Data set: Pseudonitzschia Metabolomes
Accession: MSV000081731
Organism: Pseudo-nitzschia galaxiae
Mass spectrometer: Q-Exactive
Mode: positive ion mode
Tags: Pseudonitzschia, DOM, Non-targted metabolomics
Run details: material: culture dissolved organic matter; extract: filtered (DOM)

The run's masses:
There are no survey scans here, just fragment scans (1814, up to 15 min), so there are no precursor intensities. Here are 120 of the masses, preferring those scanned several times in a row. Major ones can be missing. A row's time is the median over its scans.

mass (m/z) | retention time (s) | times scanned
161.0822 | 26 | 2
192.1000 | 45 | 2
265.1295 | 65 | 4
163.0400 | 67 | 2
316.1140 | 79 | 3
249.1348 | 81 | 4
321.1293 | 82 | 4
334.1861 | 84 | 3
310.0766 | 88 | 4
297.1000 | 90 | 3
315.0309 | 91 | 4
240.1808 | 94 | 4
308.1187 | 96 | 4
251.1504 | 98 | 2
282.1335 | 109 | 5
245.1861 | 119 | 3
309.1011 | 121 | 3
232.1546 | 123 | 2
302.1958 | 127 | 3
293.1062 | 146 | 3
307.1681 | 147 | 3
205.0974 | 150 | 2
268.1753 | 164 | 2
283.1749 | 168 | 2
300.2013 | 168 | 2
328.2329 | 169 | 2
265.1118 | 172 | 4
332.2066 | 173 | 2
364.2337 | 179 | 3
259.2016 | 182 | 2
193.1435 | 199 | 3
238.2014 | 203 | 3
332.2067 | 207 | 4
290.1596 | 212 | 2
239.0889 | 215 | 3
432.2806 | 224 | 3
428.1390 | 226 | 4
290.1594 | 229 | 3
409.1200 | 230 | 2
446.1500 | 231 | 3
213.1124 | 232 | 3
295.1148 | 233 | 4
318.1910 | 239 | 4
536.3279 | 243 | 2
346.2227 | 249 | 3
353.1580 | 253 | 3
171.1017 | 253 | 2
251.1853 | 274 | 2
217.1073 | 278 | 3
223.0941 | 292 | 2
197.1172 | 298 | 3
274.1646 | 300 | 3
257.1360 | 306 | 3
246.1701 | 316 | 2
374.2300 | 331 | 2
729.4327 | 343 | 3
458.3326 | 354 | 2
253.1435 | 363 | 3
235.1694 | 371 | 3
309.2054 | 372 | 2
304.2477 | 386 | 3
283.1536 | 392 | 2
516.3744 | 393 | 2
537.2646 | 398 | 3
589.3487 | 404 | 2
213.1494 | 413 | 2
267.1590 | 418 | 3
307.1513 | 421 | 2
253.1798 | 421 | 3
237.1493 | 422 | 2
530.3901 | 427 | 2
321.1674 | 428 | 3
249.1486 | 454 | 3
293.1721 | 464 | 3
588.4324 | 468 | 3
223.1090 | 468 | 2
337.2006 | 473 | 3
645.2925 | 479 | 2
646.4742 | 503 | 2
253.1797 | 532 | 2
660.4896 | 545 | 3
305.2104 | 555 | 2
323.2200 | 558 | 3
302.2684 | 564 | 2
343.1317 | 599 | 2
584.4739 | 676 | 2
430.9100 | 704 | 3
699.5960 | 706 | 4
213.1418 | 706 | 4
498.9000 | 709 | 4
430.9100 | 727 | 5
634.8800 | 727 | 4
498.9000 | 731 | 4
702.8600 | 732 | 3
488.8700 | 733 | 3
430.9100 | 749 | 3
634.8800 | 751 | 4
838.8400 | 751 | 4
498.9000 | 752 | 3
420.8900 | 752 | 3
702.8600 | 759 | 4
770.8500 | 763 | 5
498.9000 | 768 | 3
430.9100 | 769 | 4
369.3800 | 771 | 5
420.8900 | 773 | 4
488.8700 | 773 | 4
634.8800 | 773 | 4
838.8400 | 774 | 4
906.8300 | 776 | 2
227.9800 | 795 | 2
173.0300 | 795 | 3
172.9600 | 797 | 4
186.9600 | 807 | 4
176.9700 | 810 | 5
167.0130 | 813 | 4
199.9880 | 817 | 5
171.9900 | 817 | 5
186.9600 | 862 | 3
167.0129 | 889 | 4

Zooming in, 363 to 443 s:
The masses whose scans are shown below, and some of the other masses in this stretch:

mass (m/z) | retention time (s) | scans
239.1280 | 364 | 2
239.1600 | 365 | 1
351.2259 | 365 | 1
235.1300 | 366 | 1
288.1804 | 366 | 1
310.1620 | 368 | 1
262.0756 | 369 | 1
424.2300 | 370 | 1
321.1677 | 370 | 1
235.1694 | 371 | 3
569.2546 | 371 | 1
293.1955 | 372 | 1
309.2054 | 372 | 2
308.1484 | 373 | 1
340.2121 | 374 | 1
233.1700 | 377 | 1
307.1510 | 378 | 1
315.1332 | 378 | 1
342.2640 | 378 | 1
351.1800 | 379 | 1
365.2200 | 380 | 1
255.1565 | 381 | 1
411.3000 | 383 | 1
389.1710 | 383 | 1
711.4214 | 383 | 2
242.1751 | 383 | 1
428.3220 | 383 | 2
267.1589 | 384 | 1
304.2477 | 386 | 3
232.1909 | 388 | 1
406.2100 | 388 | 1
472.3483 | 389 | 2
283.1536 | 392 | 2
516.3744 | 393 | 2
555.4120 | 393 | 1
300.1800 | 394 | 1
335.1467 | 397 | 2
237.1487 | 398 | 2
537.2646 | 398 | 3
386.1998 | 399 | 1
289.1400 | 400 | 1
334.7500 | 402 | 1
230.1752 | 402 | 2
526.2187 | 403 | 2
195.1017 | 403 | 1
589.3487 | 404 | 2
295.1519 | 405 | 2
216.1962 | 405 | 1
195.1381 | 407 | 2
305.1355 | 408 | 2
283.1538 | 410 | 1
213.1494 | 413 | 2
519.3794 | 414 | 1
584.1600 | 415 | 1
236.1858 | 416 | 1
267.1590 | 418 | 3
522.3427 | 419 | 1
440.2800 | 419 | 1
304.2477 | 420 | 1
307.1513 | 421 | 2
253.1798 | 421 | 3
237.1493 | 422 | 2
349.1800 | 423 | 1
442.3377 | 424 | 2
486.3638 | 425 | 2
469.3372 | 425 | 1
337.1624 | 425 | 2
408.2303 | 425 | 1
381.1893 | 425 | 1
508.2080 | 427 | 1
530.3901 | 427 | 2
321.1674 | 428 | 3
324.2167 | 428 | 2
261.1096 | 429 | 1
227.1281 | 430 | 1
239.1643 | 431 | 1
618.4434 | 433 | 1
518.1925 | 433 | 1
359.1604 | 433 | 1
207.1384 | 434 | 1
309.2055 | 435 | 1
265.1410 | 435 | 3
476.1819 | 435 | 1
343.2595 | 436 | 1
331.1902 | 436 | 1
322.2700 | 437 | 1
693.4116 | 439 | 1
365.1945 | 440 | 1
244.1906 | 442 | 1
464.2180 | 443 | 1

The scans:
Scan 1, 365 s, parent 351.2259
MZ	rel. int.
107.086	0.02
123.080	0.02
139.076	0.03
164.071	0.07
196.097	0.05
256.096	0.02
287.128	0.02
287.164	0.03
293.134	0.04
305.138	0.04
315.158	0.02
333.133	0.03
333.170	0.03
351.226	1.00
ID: C17H32N2NaO4+; most likely C17H32N2O4 as [M+Na]+. No structure assigned. Estimated probability 0.93. Likely class: Fatty Acyls. This ion alone may not settle the call.
Peak assignments: m/z 351.226 C17H32N2NaO4+ (precursor) | m/z 196.097 C10H14NO3+ | m/z 164.071 C9H10NO2+ | m/z 139.076 C8H11O2+ | m/z 123.080 C8H11O+ | m/z 107.086 C8H11+

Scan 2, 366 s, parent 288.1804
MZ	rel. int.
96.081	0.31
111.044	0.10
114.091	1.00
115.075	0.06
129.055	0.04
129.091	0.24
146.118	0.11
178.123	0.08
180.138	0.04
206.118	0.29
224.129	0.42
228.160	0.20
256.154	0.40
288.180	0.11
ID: C14H26NO5+; most likely C14H25NO5 as [M+H]+. No structure assigned. Estimated probability 1.00. Likely class: Fatty Acyls.
Chance of each structure for C14H25NO5 [M+H]+: COC(=O)CCCCCNC(=O)CCCCCC(=O)O (in silico) 0.10 | COC(=O)CCCCCNC(=O)CCCCC(=O)OC (in silico) 0.05 | other 0.85
Peak assignments: m/z 288.180 C14H26NO5+ (precursor) | m/z 256.154 C13H22NO4+ loss of CH4O | m/z 228.160 C12H22NO3+ loss of C2H4O2 | m/z 224.129 C12H18NO3+ | m/z 206.118 C12H16NO2+ | m/z 178.123 C11H16NO+ | m/z 146.118 C7H16NO2+ | m/z 129.091 C7H13O2+ | m/z 129.055 C6H9O3+ | m/z 115.075 C6H11O2+ | m/z 114.091 C6H12NO+ | m/z 111.044 C6H7O2+ | m/z 96.081 C6H10N+

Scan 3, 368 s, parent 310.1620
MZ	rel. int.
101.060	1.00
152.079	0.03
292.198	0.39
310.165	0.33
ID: Elutes with scan 2, and together they fit one molecule, C14H25NO5, as [M+H]+ there and [M+Na]+ here. That would make the ion C14H25NNaO5+.
Peak assignments: m/z 310.165 C14H25NNaO5+ (precursor) | m/z 101.060 C5H9O2+

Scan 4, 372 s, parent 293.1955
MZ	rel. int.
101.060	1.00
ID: C14H29O6+; most likely C14H28O6 as [M+H]+. No structure assigned. Estimated probability 0.95.
Chance of each structure for C14H28O6 [M+H]+: CCC(=O)OCCOCCOCCOCCOC(C)C (in silico) 0.05 | CC(=O)OCC(C)OCC(C)OCC(C)OCC(C)O (in silico) 0.04 | CC(=O)OC(C)COC(C)COC(C)COC(C)CO (in silico) 0.03 | other 0.88
Peak assignments: m/z 101.060 C5H9O2+

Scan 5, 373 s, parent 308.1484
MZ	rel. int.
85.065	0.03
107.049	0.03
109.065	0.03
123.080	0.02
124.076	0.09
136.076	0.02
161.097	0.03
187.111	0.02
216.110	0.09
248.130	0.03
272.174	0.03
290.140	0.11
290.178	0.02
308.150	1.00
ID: Small ions: 136.076 C8H10NO+, 124.076 C7H10NO+, 109.065 C7H9O+, 107.049 C7H7O+, 85.065 C5H9O+.

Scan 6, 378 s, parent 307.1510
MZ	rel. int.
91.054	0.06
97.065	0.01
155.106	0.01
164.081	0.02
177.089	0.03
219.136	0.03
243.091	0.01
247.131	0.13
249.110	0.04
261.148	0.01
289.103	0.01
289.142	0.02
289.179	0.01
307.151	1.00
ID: C15H24NaO5+; most likely C15H24O5 as [M+Na]+. No structure assigned. Estimated probability 0.92.
Chance of each structure for C15H24O5 [M+Na]+: Dihydroartemisinin, CC1CCC2C(C)C(O)OC3OC4(C)CCC1C32OO4 0.11 | other 0.89
Peak assignments: m/z 307.151 C15H24NaO5+ (precursor) | m/z 289.142 C15H22NaO4+ loss of H2O | m/z 249.110 C12H18NaO4+ loss of C3H6O | m/z 247.131 C13H20NaO3+ loss of C2H4O2 | m/z 219.136 C12H20NaO2+ loss of C3H4O3 | m/z 177.089 C9H14NaO2+ | m/z 155.106 C9H15O2+ | m/z 97.065 C6H9O+ | m/z 91.054 C7H7+

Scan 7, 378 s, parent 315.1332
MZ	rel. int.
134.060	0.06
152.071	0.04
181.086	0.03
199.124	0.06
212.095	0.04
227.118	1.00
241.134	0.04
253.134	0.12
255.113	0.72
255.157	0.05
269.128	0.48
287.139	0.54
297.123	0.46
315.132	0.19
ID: Best ion formula, uncertain: C17H19N2O4+. Estimated probability 0.81. Likely class: Tetrapyrroles and derivatives.
Peak assignments: m/z 315.132 C17H19N2O4+ (precursor) | m/z 297.123 C17H17N2O3+ loss of H2O | m/z 287.139 C16H19N2O3+ loss of CO | m/z 269.128 C16H17N2O2+ loss of CH2O2 | m/z 255.113 C15H15N2O2+ loss of C2H4O2 | m/z 253.134 C16H17N2O+ loss of CH2O3 | m/z 227.118 C14H15N2O+ loss of C3H4O3 | m/z 199.124 C13H15N2+ | m/z 134.060 C8H8NO+

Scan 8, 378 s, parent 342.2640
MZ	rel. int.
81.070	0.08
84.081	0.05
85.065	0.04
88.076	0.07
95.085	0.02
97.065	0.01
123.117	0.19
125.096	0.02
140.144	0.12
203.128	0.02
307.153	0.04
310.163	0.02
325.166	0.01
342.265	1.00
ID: Composition C19H36NO4+; not identified further. Estimated probability 1.00. Likely class: Fatty Acyls.
Peak assignments: m/z 342.265 C19H36NO4+ (precursor) | m/z 203.128 C10H19O4+ | m/z 140.144 C9H18N+ | m/z 125.096 C8H13O+ | m/z 123.117 C9H15+ | m/z 97.065 C6H9O+ | m/z 95.085 C7H11+ | m/z 88.076 C4H10NO+ | m/z 85.065 C5H9O+ | m/z 84.081 C5H10N+ | m/z 81.070 C6H9+

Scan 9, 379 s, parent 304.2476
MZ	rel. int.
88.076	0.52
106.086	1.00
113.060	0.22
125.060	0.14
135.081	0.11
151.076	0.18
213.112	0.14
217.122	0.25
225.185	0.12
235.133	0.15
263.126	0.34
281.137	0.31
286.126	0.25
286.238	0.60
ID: Ranked ion formulas (unconfirmed): C16H34NO4+, score 0.85. If right, neutral C16H33NO4, [M+H]+. Assuming C16H34NO4+: assigned ions: 286.238 C16H32NO3+, 225.185 C14H25O2+, 151.076 C9H11O2+, 135.081 C9H11O+, 125.060 C7H9O2+, 113.060 C6H9O2+, 106.086 C4H12NO2+, 88.076 C4H10NO+. Precursor loses H2O to 286.238.

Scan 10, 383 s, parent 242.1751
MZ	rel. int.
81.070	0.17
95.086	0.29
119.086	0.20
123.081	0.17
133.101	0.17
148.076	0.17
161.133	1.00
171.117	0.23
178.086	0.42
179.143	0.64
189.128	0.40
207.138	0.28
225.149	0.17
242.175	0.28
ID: Composition C13H24NO3+; not identified further. Estimated probability 0.99.
Peak assignments: m/z 242.175 C13H24NO3+ (precursor) | m/z 225.149 C13H21O3+ loss of NH3 | m/z 207.138 C13H19O2+ loss of H2O + NH3 | m/z 189.128 C13H17O+ loss of 2 H2O + NH3 | m/z 179.143 C12H19O+ loss of CH5NO2 | m/z 171.117 C13H15+ | m/z 161.133 C12H17+ | m/z 133.101 C10H13+ | m/z 123.081 C8H11O+ | m/z 119.086 C9H11+ | m/z 95.086 C7H11+ | m/z 81.070 C6H9+

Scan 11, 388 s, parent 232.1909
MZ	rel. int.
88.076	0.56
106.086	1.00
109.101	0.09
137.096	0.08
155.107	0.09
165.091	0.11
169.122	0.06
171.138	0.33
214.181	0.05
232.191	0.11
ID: Composition C12H26NO3+; not identified further. Estimated probability 1.00. Likely class: Fatty Acyls.
Peak assignments: m/z 232.191 C12H26NO3+ (precursor) | m/z 214.181 C12H24NO2+ loss of H2O | m/z 171.138 C10H19O2+ loss of C2H7NO | m/z 169.122 C10H17O2+ | m/z 155.107 C9H15O2+ | m/z 137.096 C9H13O+ | m/z 109.101 C8H13+ | m/z 106.086 C4H12NO2+ | m/z 88.076 C4H10NO+

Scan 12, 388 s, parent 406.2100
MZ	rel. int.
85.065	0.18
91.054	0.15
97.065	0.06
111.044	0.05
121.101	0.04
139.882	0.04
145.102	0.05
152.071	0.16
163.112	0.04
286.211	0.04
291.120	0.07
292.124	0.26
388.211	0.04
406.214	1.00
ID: Small ions: 163.112 C11H15O+, 152.071 C8H10NO2+, 145.102 C11H13+, 121.101 C9H13+, 111.044 C6H7O2+, 97.065 C6H9O+, 91.054 C7H7+, 85.065 C5H9O+.

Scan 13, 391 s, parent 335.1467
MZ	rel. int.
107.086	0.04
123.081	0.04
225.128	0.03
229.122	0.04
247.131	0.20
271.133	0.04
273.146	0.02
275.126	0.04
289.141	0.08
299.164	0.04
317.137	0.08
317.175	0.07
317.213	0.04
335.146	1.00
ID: C16H24NaO6+; most likely C16H24O6 as [M+Na]+. No structure assigned. Estimated probability 0.91.
Peak assignments: m/z 335.146 C16H24NaO6+ (precursor) | m/z 317.137 C16H22NaO5+ loss of H2O | m/z 289.141 C15H22NaO4+ loss of CH2O2 | m/z 275.126 C14H20NaO4+ loss of C2H4O2 | m/z 273.146 C15H22NaO3+ loss of CH2O3 | m/z 247.131 C13H20NaO3+ loss of C3H4O3 | m/z 229.122 C15H17O2+ | m/z 123.081 C8H11O+ | m/z 107.086 C8H11+

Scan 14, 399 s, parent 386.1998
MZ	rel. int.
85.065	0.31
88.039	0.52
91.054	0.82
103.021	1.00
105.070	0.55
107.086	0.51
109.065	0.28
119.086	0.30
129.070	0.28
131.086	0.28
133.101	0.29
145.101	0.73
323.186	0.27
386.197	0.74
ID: Best ion formula, uncertain: C19H32NO5S+. Estimated probability 0.69.
Peak assignments: m/z 386.197 C19H32NO5S+ (precursor) | m/z 323.186 C18H27O5+ loss of CH5NS | m/z 145.101 C11H13+ | m/z 133.101 C10H13+ | m/z 131.086 C10H11+ | m/z 129.070 C10H9+ | m/z 119.086 C9H11+ | m/z 109.065 C7H9O+ | m/z 107.086 C8H11+ | m/z 105.070 C8H9+ | m/z 103.021 C4H7OS+ | m/z 91.054 C7H7+ | m/z 88.039 C3H6NO2+ | m/z 85.065 C5H9O+

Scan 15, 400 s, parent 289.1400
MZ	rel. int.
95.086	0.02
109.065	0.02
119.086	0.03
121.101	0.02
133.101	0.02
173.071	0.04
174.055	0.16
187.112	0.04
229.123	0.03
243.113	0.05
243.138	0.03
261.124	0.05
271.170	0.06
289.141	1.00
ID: Composition C15H22NaO4+; not identified further. This ion alone may not settle the call.

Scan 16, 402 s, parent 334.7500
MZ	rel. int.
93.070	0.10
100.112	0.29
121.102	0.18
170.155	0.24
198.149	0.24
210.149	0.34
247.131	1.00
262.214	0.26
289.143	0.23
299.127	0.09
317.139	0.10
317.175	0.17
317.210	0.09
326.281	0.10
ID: Small ions: 121.102 C9H13+, 100.112 C6H14N+, 93.070 C7H9+.

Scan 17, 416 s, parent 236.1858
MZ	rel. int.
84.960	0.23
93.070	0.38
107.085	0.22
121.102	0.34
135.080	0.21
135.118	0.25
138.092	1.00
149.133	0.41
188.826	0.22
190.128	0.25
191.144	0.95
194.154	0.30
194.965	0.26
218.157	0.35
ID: Unknown.

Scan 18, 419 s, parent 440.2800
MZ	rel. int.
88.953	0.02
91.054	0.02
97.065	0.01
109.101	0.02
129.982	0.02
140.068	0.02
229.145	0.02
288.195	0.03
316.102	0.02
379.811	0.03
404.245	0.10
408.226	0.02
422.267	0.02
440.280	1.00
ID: Small ions: 109.101 C8H13+, 97.065 C6H9O+, 91.054 C7H7+.

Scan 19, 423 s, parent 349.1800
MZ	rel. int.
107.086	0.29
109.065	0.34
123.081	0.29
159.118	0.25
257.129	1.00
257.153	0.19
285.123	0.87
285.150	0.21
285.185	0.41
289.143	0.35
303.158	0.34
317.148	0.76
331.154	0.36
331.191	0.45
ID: Small ions: 123.081 C8H11O+, 109.065 C7H9O+, 107.086 C8H11+.

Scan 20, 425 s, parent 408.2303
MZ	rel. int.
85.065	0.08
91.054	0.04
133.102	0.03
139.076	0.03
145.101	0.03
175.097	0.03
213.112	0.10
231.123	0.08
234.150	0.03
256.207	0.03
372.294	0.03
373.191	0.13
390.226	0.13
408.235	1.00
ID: Small ions: 145.101 C11H13+, 139.076 C8H11O2+, 133.102 C10H13+, 91.054 C7H7+, 85.065 C5H9O+.

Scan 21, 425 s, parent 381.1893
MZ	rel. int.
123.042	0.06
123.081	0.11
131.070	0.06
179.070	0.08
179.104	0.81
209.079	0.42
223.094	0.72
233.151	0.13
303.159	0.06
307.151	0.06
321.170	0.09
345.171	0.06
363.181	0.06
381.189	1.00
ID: Ranked ion formulas (unconfirmed): C18H30NaO7+, score 0.17. Small ions: 131.070 C6H11O3+, 123.081 C8H11O+.

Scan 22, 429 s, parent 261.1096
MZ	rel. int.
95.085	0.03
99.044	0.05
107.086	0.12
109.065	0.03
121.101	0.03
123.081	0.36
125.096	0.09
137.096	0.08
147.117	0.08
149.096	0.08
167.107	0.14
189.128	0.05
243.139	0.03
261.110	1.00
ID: C13H18NaO4+; most likely C13H18O4 as [M+Na]+. No structure assigned. Estimated probability 0.82.
Peak assignments: m/z 261.110 C13H18NaO4+ (precursor) | m/z 167.107 C10H15O2+ loss of C3H3NaO2 | m/z 149.096 C10H13O+ | m/z 147.117 C11H15+ | m/z 137.096 C9H13O+ | m/z 125.096 C8H13O+ | m/z 123.081 C8H11O+ | m/z 121.101 C9H13+ | m/z 109.065 C7H9O+ | m/z 107.086 C8H11+ | m/z 99.044 C5H7O2+ | m/z 95.085 C7H11+

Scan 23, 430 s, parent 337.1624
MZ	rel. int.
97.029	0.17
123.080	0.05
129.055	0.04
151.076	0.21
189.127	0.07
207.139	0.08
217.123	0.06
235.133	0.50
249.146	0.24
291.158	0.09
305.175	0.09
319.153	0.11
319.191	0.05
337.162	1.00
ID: C16H26NaO6+; most likely C16H26O6 as [M+Na]+. No structure assigned. Estimated probability 0.78.
Peak assignments: m/z 337.162 C16H26NaO6+ (precursor) | m/z 319.153 C16H24NaO5+ loss of H2O | m/z 291.158 C15H24NaO4+ loss of CH2O2 | m/z 249.146 C13H22NaO3+ loss of C3H4O3 | m/z 235.133 C14H19O3+ | m/z 217.123 C14H17O2+ | m/z 207.139 C13H19O2+ | m/z 189.127 C13H17O+ | m/z 151.076 C9H11O2+ | m/z 129.055 C6H9O3+ | m/z 123.080 C8H11O+ | m/z 97.029 C5H5O2+

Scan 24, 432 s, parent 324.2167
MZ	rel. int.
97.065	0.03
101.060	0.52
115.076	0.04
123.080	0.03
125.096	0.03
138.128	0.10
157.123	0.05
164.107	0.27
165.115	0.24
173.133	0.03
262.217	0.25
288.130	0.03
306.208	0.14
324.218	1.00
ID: Composition C18H30NO4+; not identified further. Estimated probability 0.94.
Peak assignments: m/z 324.218 C18H30NO4+ (precursor) | m/z 306.208 C18H28NO3+ loss of H2O | m/z 262.217 C17H28NO+ loss of CH2O3 | m/z 173.133 C13H17+ | m/z 165.115 C10H15NO+• | m/z 164.107 C10H14NO+ | m/z 157.123 C9H17O2+ | m/z 138.128 C9H16N+ | m/z 125.096 C8H13O+ | m/z 123.080 C8H11O+ | m/z 115.076 C6H11O2+ | m/z 101.060 C5H9O2+ | m/z 97.065 C6H9O+

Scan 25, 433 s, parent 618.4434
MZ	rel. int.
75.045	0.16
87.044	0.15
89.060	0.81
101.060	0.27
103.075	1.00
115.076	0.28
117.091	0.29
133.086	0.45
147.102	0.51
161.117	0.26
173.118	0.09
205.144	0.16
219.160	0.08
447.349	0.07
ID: C29H64NO12+; most likely C29H60O12 as [M+NH4]+. No structure assigned. Estimated probability 0.81. Likely class: Organooxygen compounds.
Peak assignments: m/z 219.160 C11H23O4+ | m/z 205.144 C10H21O4+ | m/z 173.118 C9H17O3+ | m/z 161.117 C8H17O3+ | m/z 147.102 C7H15O3+ | m/z 133.086 C6H13O3+ | m/z 117.091 C6H13O2+ | m/z 115.076 C6H11O2+ | m/z 103.075 C5H11O2+ | m/z 101.060 C5H9O2+ | m/z 89.060 C4H9O2+ | m/z 87.044 C4H7O2+ | m/z 75.045 C3H7O2+

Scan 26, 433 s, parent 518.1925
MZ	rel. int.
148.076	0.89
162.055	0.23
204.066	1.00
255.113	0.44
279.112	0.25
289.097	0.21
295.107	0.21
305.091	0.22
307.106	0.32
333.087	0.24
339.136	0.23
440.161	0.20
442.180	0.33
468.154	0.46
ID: Probably not a sample metabolite as such: calcium adduct ion, CaC18H39N2O10Cl+. Estimated probability 0.65.

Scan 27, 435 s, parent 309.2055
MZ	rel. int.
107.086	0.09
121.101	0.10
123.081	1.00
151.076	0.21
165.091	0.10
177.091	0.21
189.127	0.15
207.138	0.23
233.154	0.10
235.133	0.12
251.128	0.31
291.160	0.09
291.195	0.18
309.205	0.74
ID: Composition C18H29O4+; not identified further. This scan alone may not settle the call. Estimated probability 0.96.
Peak assignments: m/z 309.205 C18H29O4+ (precursor) | m/z 291.195 C18H27O3+ loss of H2O | m/z 251.128 C14H19O4+ loss of C4H10 | m/z 235.133 C14H19O3+ loss of C4H10O | m/z 233.154 C15H21O2+ loss of C3H8O2 | m/z 207.138 C13H19O2+ | m/z 189.127 C13H17O+ | m/z 177.091 C11H13O2+ | m/z 165.091 C10H13O2+ | m/z 151.076 C9H11O2+ | m/z 123.081 C8H11O+ | m/z 121.101 C9H13+ | m/z 107.086 C8H11+

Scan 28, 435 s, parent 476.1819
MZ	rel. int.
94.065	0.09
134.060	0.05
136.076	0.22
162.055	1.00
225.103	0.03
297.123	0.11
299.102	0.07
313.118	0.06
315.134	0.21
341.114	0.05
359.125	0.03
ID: Best ion formula, uncertain: C26H26N3O6+. Estimated probability 0.53.
Peak assignments: m/z 341.114 C18H17N2O5+ | m/z 315.134 C17H19N2O4+ | m/z 313.118 C17H17N2O4+ | m/z 299.102 C16H15N2O4+ | m/z 297.123 C17H17N2O3+ | m/z 162.055 C9H8NO2+ | m/z 136.076 C8H10NO+ | m/z 134.060 C8H8NO+ | m/z 94.065 C6H8N+

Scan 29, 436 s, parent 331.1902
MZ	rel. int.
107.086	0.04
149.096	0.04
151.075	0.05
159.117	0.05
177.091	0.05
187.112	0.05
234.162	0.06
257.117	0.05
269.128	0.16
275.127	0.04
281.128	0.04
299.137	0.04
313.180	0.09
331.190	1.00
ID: Precursor loses H2O to 313.180, C4H8 to 275.127. Small ions: 159.117 C12H15+, 149.096 C10H13O+, 107.086 C8H11+.

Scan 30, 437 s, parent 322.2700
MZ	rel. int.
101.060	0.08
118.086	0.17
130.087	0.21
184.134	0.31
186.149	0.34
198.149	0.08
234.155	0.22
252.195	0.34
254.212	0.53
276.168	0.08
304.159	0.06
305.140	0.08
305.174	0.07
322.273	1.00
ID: Small ions: 130.087 C6H12NO2+, 118.086 C5H12NO2+, 101.060 C5H9O2+.

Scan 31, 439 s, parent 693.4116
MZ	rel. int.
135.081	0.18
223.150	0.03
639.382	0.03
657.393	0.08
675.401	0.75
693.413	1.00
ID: Best ion formula, uncertain: C40H57N2O8+. Estimated probability 0.51.
Chance of each structure: CNCCNCC1=CC2CC3(O)C4(CCCC15OC(=O)C=C5C24)CCC1C2(C=O)CCC(O)C4CC5C=CCC(C)C5CC(C(O)C13O)C42O as [M+H]+ 0.16 | COCCCOC1CCC2(C)C(C1)C(=O)C=C1C3(O)CCC4C(C)(O)C(O)C5OC6C(O)NC(CC6C5C)C(=O)N5CC5CC#CC12CCC43C as [M+H-H2O]+ 0.04 | other 0.80
Peak assignments: m/z 693.413 C40H57N2O8+ (precursor) | m/z 675.401 C40H55N2O7+ loss of H2O | m/z 657.393 C40H53N2O6+ loss of 2 H2O | m/z 639.382 C40H51N2O5+ loss of 3 H2O | m/z 135.081 C9H11O+

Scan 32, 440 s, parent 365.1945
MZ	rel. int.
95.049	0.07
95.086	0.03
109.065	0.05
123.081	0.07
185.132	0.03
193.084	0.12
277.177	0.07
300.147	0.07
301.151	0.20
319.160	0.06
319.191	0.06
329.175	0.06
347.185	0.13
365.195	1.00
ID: Best ion formula, uncertain: C20H29O6+. Estimated probability 0.58.
Peak assignments: m/z 365.195 C20H29O6+ (precursor) | m/z 347.185 C20H27O5+ loss of H2O | m/z 329.175 C20H25O4+ loss of 2 H2O | m/z 319.191 C19H27O4+ loss of CH2O2 | m/z 185.132 C14H17+ | m/z 123.081 C8H11O+ | m/z 109.065 C7H9O+ | m/z 95.086 C7H11+ | m/z 95.049 C6H7O+

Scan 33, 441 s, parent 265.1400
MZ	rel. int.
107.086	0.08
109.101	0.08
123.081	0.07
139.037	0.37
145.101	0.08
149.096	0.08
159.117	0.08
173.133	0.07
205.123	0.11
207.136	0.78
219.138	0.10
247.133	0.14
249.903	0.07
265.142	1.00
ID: Best ion formula, uncertain: C13H22NaO4+. This scan alone may not settle the call. Estimated probability 0.52.
Peak assignments: m/z 265.142 C13H22NaO4+ (precursor) | m/z 207.136 C11H20NaO2+ loss of C2H2O2 | m/z 205.123 C13H17O2+ | m/z 173.133 C13H17+ | m/z 159.117 C12H15+ | m/z 149.096 C10H13O+ | m/z 145.101 C11H13+ | m/z 139.037 C5H8NaO3+ | m/z 123.081 C8H11O+ | m/z 109.101 C8H13+ | m/z 107.086 C8H11+

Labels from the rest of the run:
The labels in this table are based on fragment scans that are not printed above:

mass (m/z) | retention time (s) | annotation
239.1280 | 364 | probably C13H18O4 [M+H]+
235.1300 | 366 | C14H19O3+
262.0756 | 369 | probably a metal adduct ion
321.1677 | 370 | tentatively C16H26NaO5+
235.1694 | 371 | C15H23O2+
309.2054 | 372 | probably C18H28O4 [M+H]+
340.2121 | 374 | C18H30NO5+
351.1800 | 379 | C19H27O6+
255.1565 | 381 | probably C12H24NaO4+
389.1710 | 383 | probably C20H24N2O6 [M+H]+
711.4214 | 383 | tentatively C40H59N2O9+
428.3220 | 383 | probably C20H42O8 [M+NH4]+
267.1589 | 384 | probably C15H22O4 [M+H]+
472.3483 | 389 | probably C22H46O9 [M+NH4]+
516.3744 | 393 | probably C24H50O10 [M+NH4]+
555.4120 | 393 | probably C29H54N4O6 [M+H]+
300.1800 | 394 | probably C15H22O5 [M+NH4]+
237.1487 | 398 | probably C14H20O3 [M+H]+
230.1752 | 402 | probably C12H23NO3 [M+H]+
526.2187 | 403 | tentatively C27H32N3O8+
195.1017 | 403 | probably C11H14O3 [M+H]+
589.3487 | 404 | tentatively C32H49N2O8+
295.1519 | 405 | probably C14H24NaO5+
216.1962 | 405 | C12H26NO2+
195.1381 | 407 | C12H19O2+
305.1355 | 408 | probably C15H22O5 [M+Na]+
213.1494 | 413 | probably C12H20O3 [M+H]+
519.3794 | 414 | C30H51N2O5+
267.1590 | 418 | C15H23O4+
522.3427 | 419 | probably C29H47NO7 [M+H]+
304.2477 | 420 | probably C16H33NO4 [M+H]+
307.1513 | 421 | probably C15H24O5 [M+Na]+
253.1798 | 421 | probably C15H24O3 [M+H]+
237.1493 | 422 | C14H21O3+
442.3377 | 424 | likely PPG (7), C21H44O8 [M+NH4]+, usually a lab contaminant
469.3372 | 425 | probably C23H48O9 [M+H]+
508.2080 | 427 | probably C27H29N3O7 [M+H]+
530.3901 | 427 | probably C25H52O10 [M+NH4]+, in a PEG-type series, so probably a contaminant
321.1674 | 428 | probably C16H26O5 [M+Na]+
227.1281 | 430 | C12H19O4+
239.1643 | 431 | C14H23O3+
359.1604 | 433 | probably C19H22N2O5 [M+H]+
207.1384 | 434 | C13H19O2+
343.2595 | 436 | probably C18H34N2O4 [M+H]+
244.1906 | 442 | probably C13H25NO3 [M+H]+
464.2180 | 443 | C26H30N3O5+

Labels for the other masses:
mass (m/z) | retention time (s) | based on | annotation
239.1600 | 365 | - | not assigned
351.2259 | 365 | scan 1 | probably C17H32N2O4 [M+Na]+
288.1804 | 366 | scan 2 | probably C14H25NO5 [M+H]+
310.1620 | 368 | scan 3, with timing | probably [M+Na]+ of the molecule that gives 288.1804 (C14H25NO5)
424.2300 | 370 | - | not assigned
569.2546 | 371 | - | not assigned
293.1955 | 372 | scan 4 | probably C14H28O6 [M+H]+
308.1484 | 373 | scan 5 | not assigned
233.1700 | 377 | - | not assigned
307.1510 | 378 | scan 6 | probably C15H24O5 [M+Na]+
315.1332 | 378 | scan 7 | tentatively C17H19N2O4+
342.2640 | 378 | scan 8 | C19H36NO4+
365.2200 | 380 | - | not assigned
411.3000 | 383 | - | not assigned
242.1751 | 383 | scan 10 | C13H24NO3+
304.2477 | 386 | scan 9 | not assigned
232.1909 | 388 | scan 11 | C12H26NO3+
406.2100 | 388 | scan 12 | not assigned
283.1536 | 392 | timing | probably [M+H]+ of the molecule that gives 300.1800 (C15H22O5)
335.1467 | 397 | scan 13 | probably C16H24O6 [M+Na]+
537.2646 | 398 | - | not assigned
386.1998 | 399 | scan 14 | tentatively C19H32NO5S+
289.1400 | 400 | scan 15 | probably C15H22NaO4+
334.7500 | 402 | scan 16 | not assigned
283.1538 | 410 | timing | probably [M+H]+ of the molecule that gives 305.1355 (C15H22O5)
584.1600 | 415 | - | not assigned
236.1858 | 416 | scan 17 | not assigned
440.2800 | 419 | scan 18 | not assigned
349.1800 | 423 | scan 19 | not assigned
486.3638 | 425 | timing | probably [M+NH4]+ of the molecule that gives 469.3372 (C23H48O9)
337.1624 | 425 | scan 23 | probably C16H26O6 [M+Na]+
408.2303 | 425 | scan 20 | not assigned
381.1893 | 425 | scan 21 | not assigned
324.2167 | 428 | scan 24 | C18H30NO4+
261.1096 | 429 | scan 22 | probably C13H18O4 [M+Na]+
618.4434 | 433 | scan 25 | probably C29H60O12 [M+NH4]+, in a PEG-type series, so probably a contaminant
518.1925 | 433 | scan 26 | probably a calcium adduct ion
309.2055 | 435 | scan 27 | probably C18H29O4+
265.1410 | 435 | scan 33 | tentatively C13H22NaO4+
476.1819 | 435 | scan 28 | tentatively C26H26N3O6+
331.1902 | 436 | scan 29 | not assigned
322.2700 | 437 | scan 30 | not assigned
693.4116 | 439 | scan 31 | tentatively C40H57N2O8+
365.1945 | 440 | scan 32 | tentatively C20H29O6+

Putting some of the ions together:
- At 366 s, 2 masses probably come from one molecule, C14H25NO5: 288.1804 [M+H]+ and 310.1620 [M+Na]+.
- At 394 s, 2 masses probably come from one molecule, C15H22O5: 300.1800 [M+NH4]+ and 283.1536 [M+H]+.
- At 408 s, 2 masses probably come from one molecule, C15H22O5: 305.1355 [M+Na]+ and 283.1538 [M+H]+.
- At 425 s, 2 masses probably come from one molecule, C23H48O9: 469.3372 [M+H]+ and 486.3638 [M+NH4]+.